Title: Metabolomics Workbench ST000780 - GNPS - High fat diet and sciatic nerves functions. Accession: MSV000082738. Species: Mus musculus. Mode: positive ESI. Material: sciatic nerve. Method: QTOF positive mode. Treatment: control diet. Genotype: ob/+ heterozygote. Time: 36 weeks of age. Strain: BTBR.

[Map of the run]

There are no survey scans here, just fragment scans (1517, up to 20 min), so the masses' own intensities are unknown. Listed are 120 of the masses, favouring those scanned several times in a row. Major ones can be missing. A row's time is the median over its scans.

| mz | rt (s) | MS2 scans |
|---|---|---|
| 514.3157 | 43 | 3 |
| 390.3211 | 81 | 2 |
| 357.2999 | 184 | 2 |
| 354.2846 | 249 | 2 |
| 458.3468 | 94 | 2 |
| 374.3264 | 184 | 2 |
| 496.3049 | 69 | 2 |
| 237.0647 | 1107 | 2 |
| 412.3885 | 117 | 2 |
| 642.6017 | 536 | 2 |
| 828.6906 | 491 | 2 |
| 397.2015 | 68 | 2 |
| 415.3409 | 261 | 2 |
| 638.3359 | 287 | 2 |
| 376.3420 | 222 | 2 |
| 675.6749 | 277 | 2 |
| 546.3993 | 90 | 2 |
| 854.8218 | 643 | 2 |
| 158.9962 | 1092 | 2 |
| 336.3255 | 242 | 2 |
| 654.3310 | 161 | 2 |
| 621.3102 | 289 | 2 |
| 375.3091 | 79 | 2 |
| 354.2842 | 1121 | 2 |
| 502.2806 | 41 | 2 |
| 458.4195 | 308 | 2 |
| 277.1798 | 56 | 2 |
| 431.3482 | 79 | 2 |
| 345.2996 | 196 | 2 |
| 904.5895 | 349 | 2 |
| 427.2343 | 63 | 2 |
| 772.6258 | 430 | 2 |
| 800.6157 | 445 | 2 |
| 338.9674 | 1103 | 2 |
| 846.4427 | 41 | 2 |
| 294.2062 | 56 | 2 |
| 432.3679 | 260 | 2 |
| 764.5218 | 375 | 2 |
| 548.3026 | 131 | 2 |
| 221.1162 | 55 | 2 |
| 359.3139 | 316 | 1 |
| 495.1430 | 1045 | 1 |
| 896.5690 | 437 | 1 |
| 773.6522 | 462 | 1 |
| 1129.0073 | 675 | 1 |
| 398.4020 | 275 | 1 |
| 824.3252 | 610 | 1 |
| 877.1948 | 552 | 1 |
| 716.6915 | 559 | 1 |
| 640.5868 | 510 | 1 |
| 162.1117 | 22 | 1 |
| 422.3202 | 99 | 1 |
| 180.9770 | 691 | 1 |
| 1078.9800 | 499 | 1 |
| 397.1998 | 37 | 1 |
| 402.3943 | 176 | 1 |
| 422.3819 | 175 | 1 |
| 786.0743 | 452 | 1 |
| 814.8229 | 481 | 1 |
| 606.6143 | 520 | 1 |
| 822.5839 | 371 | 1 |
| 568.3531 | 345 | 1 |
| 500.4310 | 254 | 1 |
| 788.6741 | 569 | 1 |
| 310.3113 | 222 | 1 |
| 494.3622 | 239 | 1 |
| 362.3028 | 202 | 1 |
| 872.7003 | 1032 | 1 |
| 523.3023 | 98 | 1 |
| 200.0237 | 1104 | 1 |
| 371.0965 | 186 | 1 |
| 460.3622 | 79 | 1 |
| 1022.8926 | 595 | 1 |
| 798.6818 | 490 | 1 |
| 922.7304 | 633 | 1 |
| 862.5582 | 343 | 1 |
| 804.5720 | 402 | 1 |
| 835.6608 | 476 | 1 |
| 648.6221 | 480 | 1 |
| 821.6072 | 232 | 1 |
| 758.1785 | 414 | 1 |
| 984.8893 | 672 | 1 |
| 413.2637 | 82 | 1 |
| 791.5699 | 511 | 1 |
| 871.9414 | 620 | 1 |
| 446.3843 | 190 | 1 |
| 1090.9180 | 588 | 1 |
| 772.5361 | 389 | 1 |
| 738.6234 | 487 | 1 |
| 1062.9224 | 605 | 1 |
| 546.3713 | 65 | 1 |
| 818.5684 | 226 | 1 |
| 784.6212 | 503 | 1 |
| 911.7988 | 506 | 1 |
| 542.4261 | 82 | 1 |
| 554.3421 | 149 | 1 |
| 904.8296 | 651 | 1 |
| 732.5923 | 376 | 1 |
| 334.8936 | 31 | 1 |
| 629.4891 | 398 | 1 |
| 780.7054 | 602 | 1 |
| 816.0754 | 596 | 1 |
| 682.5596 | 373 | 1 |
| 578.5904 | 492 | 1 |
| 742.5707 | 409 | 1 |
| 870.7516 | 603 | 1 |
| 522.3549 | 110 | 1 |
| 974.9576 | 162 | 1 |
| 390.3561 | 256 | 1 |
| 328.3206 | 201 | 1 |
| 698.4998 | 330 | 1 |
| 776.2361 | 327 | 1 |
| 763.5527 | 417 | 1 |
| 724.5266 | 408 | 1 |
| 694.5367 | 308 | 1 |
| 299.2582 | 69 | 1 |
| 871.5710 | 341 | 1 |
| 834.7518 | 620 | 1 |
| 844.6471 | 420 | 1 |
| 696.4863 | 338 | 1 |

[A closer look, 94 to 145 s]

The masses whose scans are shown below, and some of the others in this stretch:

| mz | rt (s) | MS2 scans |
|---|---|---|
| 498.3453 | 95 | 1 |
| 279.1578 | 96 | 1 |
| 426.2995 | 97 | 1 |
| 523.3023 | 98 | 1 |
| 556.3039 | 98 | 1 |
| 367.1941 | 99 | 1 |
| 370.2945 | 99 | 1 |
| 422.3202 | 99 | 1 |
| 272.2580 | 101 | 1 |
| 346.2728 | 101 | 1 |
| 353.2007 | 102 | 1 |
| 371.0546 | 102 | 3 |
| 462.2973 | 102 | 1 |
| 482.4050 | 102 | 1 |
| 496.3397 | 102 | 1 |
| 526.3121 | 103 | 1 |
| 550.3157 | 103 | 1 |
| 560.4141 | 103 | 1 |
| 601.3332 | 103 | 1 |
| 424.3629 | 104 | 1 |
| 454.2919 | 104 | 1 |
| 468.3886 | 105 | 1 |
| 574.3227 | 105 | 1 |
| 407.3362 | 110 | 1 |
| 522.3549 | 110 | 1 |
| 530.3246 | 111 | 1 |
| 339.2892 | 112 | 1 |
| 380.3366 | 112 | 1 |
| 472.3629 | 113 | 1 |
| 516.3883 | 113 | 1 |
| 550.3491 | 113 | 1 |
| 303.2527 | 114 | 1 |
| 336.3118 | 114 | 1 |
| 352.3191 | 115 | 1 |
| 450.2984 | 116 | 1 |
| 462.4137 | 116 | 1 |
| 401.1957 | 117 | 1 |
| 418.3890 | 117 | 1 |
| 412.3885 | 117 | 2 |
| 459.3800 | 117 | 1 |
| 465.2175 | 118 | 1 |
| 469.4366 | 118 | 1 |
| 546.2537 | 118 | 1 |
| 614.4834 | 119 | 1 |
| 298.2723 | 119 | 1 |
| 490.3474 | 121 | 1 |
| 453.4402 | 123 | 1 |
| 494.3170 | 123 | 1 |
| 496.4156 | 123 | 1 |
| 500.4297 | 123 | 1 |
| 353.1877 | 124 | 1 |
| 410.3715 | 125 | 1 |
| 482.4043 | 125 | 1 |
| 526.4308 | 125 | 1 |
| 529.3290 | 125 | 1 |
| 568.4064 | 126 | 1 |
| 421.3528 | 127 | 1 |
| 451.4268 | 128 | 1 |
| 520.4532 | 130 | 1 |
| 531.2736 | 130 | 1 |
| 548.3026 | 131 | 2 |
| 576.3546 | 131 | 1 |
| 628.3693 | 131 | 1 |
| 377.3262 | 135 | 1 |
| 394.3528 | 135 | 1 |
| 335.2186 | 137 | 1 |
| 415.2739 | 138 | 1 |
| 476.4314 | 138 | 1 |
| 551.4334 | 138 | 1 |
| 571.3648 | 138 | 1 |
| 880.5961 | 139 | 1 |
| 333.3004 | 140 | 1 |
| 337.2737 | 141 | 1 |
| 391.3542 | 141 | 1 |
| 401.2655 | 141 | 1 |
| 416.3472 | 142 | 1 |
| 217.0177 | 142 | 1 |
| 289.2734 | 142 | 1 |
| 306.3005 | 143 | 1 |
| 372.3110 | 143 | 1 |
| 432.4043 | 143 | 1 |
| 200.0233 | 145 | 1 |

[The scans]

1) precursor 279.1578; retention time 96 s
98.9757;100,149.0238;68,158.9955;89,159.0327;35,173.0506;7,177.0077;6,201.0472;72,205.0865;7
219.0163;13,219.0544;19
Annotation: Likely calcium adduct ion: CaC10H27N2O4+.

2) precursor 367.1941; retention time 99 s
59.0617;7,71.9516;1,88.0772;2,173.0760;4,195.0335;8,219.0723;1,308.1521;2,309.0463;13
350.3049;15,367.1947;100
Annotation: Low-mass fragments fit 88.0772 C4H10NO+, 59.0617 C2H7N2+.

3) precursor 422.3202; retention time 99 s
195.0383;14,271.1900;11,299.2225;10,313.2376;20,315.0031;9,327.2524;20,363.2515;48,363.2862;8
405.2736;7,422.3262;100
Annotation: Probably CAR 16:0, C23H45NO4, as [M+Na]+. Another ion of the same compound would help confirm this.
Peak formulas, by exact mass:
  422.3262 C23H45NNaO4+ (precursor)
  363.2862 C21H40NaO3+ (C2H5NO lost)
  363.2515 C20H36NaO4+ (C3H9N lost)

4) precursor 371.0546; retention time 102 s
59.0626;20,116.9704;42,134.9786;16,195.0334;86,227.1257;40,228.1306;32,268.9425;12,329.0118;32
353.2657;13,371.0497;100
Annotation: Likely metal adduct ion. This scan alone may not settle the call.

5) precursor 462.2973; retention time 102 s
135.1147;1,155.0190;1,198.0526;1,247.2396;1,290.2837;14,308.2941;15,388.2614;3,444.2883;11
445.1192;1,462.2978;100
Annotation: A weak lead: LPE O-18:3, C23H44NO6P, [M+H]+. Another ion of the same compound would help confirm this.
Peak formulas, by exact mass:
  462.2978 C23H45NO6P+ (precursor)
  444.2883 C23H43NO5P+ (H2O lost)
  388.2614 C20H39NO4P+ (C3H6O2 lost)
  308.2941 C20H38NO+ (C3H7O5P lost)
  290.2837 C20H36N+ (C3H9O6P lost)
  198.0526 C5H13NO5P+

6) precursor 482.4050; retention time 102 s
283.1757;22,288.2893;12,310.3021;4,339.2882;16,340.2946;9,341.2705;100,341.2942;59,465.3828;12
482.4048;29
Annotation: Tentative composition C25H56NO7+. The call may need more than this one scan. Much of the strong signal is not assigned to this ion.

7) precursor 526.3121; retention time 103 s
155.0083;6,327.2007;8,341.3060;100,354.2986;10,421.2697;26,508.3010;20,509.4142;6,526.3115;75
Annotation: A weak lead: LPS 18:0, C24H48NO9P, [M+H]+.
Peak formulas, by exact mass:
  526.3115 C24H49NO9P+ (precursor)
  508.3010 C24H47NO8P+ (H2O lost)
  421.2697 C21H42O6P+ (C3H7NO3 lost)
  354.2986 C21H40NO3+ (C3H9O6P lost)
  341.3060 C21H41O3+ (C3H8NO6P lost)

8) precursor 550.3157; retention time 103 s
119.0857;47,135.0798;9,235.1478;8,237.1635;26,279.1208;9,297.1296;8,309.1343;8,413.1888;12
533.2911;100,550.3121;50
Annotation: Mass differences fit NH3 to 533.2911. Low-mass fragments fit 119.0857 C9H11+.

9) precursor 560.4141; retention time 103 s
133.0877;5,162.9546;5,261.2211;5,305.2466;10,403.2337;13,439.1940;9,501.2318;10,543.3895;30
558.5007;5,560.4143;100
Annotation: C30H58NO8+; most likely C30H54O8 as [M+NH4]+. No structure assigned.
Ranked candidates for C30H54O8 [M+NH4]+:
  CCCCCCCCCCc1ccc(OCCOCCOCCOCCOCCOCCOCCO)cc1 (in silico): 0.17
  something else: 0.83
Peak formulas, by exact mass:
  560.4143 C30H58NO8+ (precursor)
  543.3895 C30H55O8+ (NH3 lost)
  403.2337 C20H35O8+ (C10H23N lost)
  305.2466 C20H33O2+
  261.2211 C18H29O+

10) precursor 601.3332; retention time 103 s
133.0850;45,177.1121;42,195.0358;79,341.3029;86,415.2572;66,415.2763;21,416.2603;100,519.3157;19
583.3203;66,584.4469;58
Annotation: Probably LPI 18:0, C27H53O12P, as [M+H]+.
Peak formulas, by exact mass:
  583.3203 C27H52O11P+ (H2O lost)
  341.3029 C21H41O3+
  177.1121 C8H17O4+
  133.0850 C6H13O3+

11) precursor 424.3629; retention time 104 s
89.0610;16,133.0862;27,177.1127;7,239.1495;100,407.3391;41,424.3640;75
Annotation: Likely Laureth-5, CCCCCCCCCCCCOCCOCCOCCOCCOCCO or a close isomer (C22H46O6, [M+NH4]+). Class: Organooxygen compounds.
Peak formulas, by exact mass:
  424.3640 C22H50NO6+ (precursor)
  407.3391 C22H47O6+ (NH3 lost)
  239.1495 C10H23O6+ (C12H27N lost)

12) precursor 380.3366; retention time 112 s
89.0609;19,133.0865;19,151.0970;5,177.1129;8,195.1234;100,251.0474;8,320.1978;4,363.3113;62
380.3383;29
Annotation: Likely 3,6,9,12-Tetraoxatetracosan-1-ol, CCCCCCCCCCCCOCCOCCOCCOCCO or a close isomer (C20H42O5, [M+NH4]+). Class: Organooxygen compounds.
Peak formulas, by exact mass:
  380.3383 C20H46NO5+ (precursor)
  363.3113 C20H43O5+ (NH3 lost)
  195.1234 C8H19O5+ (C12H27N lost)
  151.0970 C6H15O4+

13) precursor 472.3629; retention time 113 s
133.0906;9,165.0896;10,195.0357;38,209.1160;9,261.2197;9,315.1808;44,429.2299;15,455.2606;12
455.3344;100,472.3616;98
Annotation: C26H50NO6+; most likely C26H46O6 as [M+NH4]+. No structure assigned. This scan alone may not settle the call.
Peak formulas, by exact mass:
  472.3616 C26H50NO6+ (precursor)
  455.3344 C26H47O6+ (NH3 lost)
  315.1808 C16H27O6+ (C10H23N lost)
  209.1160 C12H17O3+

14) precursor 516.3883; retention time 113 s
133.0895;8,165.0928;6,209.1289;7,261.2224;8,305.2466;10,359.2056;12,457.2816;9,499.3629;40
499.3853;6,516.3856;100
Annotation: The ion is C28H54NO7+. Class: Benzene and substituted derivatives.
Peak formulas, by exact mass:
  516.3856 C28H54NO7+ (precursor)
  499.3629 C28H51O7+ (NH3 lost)
  359.2056 C18H31O7+ (C10H23N lost)
  261.2224 C18H29O+
  165.0928 C10H13O2+

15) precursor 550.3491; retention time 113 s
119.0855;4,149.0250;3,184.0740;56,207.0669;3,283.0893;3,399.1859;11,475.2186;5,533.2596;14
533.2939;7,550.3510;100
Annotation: Formula candidates: C27H53NO8P+, score 0.11.

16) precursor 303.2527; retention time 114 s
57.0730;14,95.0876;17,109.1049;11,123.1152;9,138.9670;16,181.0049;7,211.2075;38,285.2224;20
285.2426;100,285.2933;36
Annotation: A weak lead: MG 14:0, C17H34O4, [M+H]+.
Peak formulas, by exact mass:
  285.2426 C17H33O3+ (H2O lost)
  211.2075 C14H27O+ (C3H8O3 lost)

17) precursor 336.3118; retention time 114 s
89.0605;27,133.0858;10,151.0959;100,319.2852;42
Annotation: [M+NH4]+ of C18H38O4; a weak lead is Triethylene Glycol Monododecyl Ether, CCCCCCCCCCCCOCCOCCOCCO or something close to it. Class: Organooxygen compounds. This scan alone may not settle the call.
Peak formulas, by exact mass:
  319.2852 C18H39O4+ (NH3 lost)
  151.0959 C6H15O4+ (C12H27N lost)

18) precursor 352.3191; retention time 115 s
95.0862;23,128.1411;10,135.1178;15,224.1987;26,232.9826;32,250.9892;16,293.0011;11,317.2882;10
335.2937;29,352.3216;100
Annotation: Tentative composition C22H42NO2+.

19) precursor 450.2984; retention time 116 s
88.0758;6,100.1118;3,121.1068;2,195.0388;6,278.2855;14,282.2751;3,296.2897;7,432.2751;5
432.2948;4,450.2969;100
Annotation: Tentative composition C22H45NO6P+. This scan alone may not settle the call.
Peak formulas, by exact mass:
  450.2969 C22H45NO6P+ (precursor)
  278.2855 C19H36N+ (C3H9O6P lost)
  100.1118 C6H14N+
  88.0758 C4H10NO+

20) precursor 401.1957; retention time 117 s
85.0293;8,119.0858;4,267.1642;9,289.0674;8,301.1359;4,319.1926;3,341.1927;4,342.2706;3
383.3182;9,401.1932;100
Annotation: Low-mass fragments fit 119.0858 C9H11+, 85.0293 C4H5O2+.

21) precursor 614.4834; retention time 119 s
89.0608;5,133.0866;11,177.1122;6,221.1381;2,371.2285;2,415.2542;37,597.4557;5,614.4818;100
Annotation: C31H68NO10+; most likely C31H64O10 as [M+NH4]+. No structure assigned.
Ranked candidates for C31H64O10 [M+NH4]+:
  CCCCCCCCCCCCCOCCOCCOCCOCCOCCOCCOCCOCCOCCO: 0.05
  CCCCCCCC(CCCCC)OCCOCCOCCOCCOCCOCCOCCOCCOCCO: 0.05
  CCCCCCCCCCCC(C)OCCOCCOCCOCCOCCOCCOCCOCCOCCO (in silico): 0.03
  something else: 0.87
Peak formulas, by exact mass:
  614.4818 C31H68NO10+ (precursor)
  597.4557 C31H65O10+ (NH3 lost)
  415.2542 C18H39O10+ (C13H29N lost)
  371.2285 C16H35O9+
  221.1381 C10H21O5+
  177.1122 C8H17O4+
  133.0866 C6H13O3+
  89.0608 C4H9O2+

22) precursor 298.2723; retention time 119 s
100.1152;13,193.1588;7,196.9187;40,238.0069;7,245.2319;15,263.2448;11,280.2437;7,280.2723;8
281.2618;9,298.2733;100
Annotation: Tentative composition C18H36NO2+.

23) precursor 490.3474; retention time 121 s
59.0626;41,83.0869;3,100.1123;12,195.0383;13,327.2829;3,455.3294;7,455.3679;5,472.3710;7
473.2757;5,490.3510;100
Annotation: Low-mass fragments fit 100.1123 C6H14N+, 83.0869 C6H11+.

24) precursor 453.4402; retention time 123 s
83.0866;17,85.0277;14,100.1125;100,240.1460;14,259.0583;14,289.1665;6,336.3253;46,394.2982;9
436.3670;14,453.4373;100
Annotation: Tentative composition C28H57N2O2+.
Peak formulas, by exact mass:
  453.4373 C28H57N2O2+ (precursor)
  336.3253 C22H42NO+ (C6H15NO lost)
  100.1125 C6H14N+
  85.0277 C4H5O2+
  83.0866 C6H11+

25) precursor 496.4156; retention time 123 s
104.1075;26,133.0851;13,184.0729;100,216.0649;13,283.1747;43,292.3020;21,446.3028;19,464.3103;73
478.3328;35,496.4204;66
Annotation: Low-mass fragments fit 104.1075 C5H14NO+. Possible markers: 104.1075 (choline).

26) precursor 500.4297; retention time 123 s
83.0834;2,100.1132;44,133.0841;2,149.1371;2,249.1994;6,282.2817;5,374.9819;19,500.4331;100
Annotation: Tentative composition C29H58NO5+.
Peak formulas, by exact mass:
  500.4331 C29H58NO5+ (precursor)
  282.2817 C18H36NO+
  100.1132 C6H14N+

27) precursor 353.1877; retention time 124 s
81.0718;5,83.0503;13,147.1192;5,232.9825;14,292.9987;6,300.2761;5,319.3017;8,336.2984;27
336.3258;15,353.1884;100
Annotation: Low-mass fragments fit 83.0503 C5H7O+.

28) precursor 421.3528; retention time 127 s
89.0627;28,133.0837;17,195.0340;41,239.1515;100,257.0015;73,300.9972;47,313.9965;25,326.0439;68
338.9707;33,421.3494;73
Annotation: Tentative composition C23H49O6+. This scan alone may not settle the call. Much of the strong signal is not assigned to this ion.

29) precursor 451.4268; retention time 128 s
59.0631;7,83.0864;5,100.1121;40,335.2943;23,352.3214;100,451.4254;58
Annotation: Formula candidates: C28H55N2O2+, score 0.47. Low-mass fragments fit 100.1121 C6H14N+.

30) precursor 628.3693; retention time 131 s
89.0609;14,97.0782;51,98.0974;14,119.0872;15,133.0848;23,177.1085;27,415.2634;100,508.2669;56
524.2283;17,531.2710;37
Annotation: Low-mass fragments fit 98.0974 C6H12N+, 89.0609 C4H9O2+.

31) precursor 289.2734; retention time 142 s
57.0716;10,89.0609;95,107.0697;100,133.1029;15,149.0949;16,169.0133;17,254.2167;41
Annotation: C17H37O3+; most likely C17H36O3 as [M+H]+. No structure assigned.
Ranked candidates for C17H36O3 [M+H]+:
  2-(2-tridecoxyethoxy)ethanol, CCCCCCCCCCCCCOCCOCCO: 0.41
  2-[2-(11-methyldodecoxy)ethoxy]ethanol, CC(C)CCCCCCCCCCOCCOCCO: 0.05
  something else: 0.54
Peak formulas, by exact mass:
  107.0697 C4H11O3+ (C13H26 lost)

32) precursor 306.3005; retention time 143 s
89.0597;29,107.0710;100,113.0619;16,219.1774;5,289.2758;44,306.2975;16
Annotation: Appears at about the same time as scan 31, and the two masses fit one molecule, C17H36O3, as [M+H]+ there and [M+NH4]+ here. That would make the ion C17H40NO3+.
Ranked candidates for C17H36O3 [M+NH4]+:
  2-(2-tridecoxyethoxy)ethanol, CCCCCCCCCCCCCOCCOCCO: 0.44
  2-[2-(11-methyldodecoxy)ethoxy]ethanol, CC(C)CCCCCCCCCCOCCOCCO: 0.03
  something else: 0.53
Peak formulas, by exact mass:
  306.2975 C17H40NO3+ (precursor)
  289.2758 C17H37O3+ (NH3 lost)
  107.0710 C4H11O3+ (C13H29N lost)

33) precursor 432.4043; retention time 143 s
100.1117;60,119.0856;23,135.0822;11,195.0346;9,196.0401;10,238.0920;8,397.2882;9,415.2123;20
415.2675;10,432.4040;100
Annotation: Low-mass fragments fit 100.1117 C6H14N+.

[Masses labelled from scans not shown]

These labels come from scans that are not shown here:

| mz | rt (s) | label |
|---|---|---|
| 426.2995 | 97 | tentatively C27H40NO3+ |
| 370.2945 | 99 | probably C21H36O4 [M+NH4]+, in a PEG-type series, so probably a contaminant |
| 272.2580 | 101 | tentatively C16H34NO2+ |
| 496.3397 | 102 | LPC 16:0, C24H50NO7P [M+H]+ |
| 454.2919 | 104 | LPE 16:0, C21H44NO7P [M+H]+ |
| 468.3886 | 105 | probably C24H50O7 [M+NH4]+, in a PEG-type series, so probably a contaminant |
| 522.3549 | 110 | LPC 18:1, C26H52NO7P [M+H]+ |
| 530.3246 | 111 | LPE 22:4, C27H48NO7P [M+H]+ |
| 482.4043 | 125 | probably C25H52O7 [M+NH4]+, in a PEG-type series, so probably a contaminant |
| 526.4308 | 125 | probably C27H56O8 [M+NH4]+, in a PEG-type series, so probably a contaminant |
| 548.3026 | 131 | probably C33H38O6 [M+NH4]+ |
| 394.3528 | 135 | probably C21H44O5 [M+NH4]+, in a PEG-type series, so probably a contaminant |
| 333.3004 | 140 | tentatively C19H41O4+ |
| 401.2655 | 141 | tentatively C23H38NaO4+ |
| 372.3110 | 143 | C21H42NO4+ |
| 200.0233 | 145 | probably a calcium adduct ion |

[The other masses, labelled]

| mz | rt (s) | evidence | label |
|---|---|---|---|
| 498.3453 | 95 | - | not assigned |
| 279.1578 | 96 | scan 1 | probably a calcium adduct ion |
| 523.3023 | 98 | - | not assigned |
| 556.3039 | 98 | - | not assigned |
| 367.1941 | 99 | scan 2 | not assigned |
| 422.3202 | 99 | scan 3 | likely CAR 16:0, C23H45NO4 [M+Na]+ |
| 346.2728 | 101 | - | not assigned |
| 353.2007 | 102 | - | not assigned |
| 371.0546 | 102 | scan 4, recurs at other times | probably a metal adduct ion (perhaps background, or a peak's tail) |
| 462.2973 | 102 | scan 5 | tentatively LPE O-18:3, C23H44NO6P [M+H]+ |
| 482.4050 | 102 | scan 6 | tentatively C25H56NO7+ (the spectrum may be mixed), in a PEG-type series, so probably a contaminant |
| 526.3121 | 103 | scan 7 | tentatively LPS 18:0, C24H48NO9P [M+H]+ |
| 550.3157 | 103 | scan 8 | not assigned |
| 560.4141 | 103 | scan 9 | probably C30H54O8 [M+NH4]+ |
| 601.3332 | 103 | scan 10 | likely LPI 18:0, C27H53O12P [M+H]+ |
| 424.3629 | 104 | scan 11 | likely Laureth-5 or an isomer, C22H46O6 [M+NH4]+, usually a lab contaminant |
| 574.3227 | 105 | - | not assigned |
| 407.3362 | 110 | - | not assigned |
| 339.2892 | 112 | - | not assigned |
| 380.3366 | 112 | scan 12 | likely 3,6,9,12-Tetraoxatetracosan-1-ol or an isomer, C20H42O5 [M+NH4]+, usually a lab contaminant |
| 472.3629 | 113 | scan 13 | probably C26H46O6 [M+NH4]+ |
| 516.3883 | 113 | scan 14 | C28H54NO7+ |
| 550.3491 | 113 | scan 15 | not assigned |
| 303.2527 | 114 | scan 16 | tentatively MG 14:0, C17H34O4 [M+H]+ |
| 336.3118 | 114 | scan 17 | tentatively Triethylene Glycol Monododecyl Ether or an isomer, C18H38O4 [M+NH4]+, usually a lab contaminant |
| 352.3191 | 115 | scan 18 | tentatively C22H42NO2+ |
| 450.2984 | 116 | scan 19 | tentatively C22H45NO6P+ |
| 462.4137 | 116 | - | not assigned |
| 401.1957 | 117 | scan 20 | not assigned |
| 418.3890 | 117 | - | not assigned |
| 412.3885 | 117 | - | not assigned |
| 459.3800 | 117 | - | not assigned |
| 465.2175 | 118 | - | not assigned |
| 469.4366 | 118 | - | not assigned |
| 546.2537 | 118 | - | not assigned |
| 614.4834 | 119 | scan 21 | probably C31H64O10 [M+NH4]+, in a PEG-type series, so probably a contaminant |
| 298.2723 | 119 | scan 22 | tentatively C18H36NO2+ |
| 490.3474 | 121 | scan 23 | not assigned |
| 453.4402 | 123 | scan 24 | tentatively C28H57N2O2+ |
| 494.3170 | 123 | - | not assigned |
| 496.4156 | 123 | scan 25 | not assigned |
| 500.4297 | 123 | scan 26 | tentatively C29H58NO5+ |
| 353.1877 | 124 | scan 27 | not assigned |
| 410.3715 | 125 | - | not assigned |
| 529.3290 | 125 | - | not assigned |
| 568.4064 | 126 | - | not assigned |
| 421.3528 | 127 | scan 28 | tentatively C23H49O6+ (the spectrum may be mixed) |
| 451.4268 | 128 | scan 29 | not assigned |
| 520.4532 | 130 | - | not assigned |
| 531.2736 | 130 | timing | probably [M+H]+ of the molecule that gives 548.3026 (C33H38O6) |
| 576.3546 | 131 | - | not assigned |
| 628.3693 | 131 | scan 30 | not assigned |
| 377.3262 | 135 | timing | probably [M+H]+ of the molecule that gives 394.3528 (C21H44O5), in a PEG-type series, so probably a contaminant |
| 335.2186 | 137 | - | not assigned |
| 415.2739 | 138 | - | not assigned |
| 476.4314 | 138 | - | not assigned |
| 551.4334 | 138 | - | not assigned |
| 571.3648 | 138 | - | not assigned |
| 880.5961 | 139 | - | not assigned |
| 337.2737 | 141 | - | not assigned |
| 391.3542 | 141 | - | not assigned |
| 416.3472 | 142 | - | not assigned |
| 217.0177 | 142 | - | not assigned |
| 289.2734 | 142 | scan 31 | probably C17H36O3 [M+H]+ |
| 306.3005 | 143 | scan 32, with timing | probably [M+NH4]+ of the molecule that gives 289.2734 (C17H36O3) |
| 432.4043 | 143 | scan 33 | not assigned |

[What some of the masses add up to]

- At 131 s, 2 masses probably come from one molecule, C33H38O6: 548.3026 [M+NH4]+ and 531.2736 [M+H]+.
- At 135 s, 2 masses probably come from one molecule, C21H44O5, in a PEG-type series, so probably a contaminant: 394.3528 [M+NH4]+ and 377.3262 [M+H]+.
- At 142 s, 2 masses probably come from one molecule, C17H36O3: 289.2734 [M+H]+ and 306.3005 [M+NH4]+.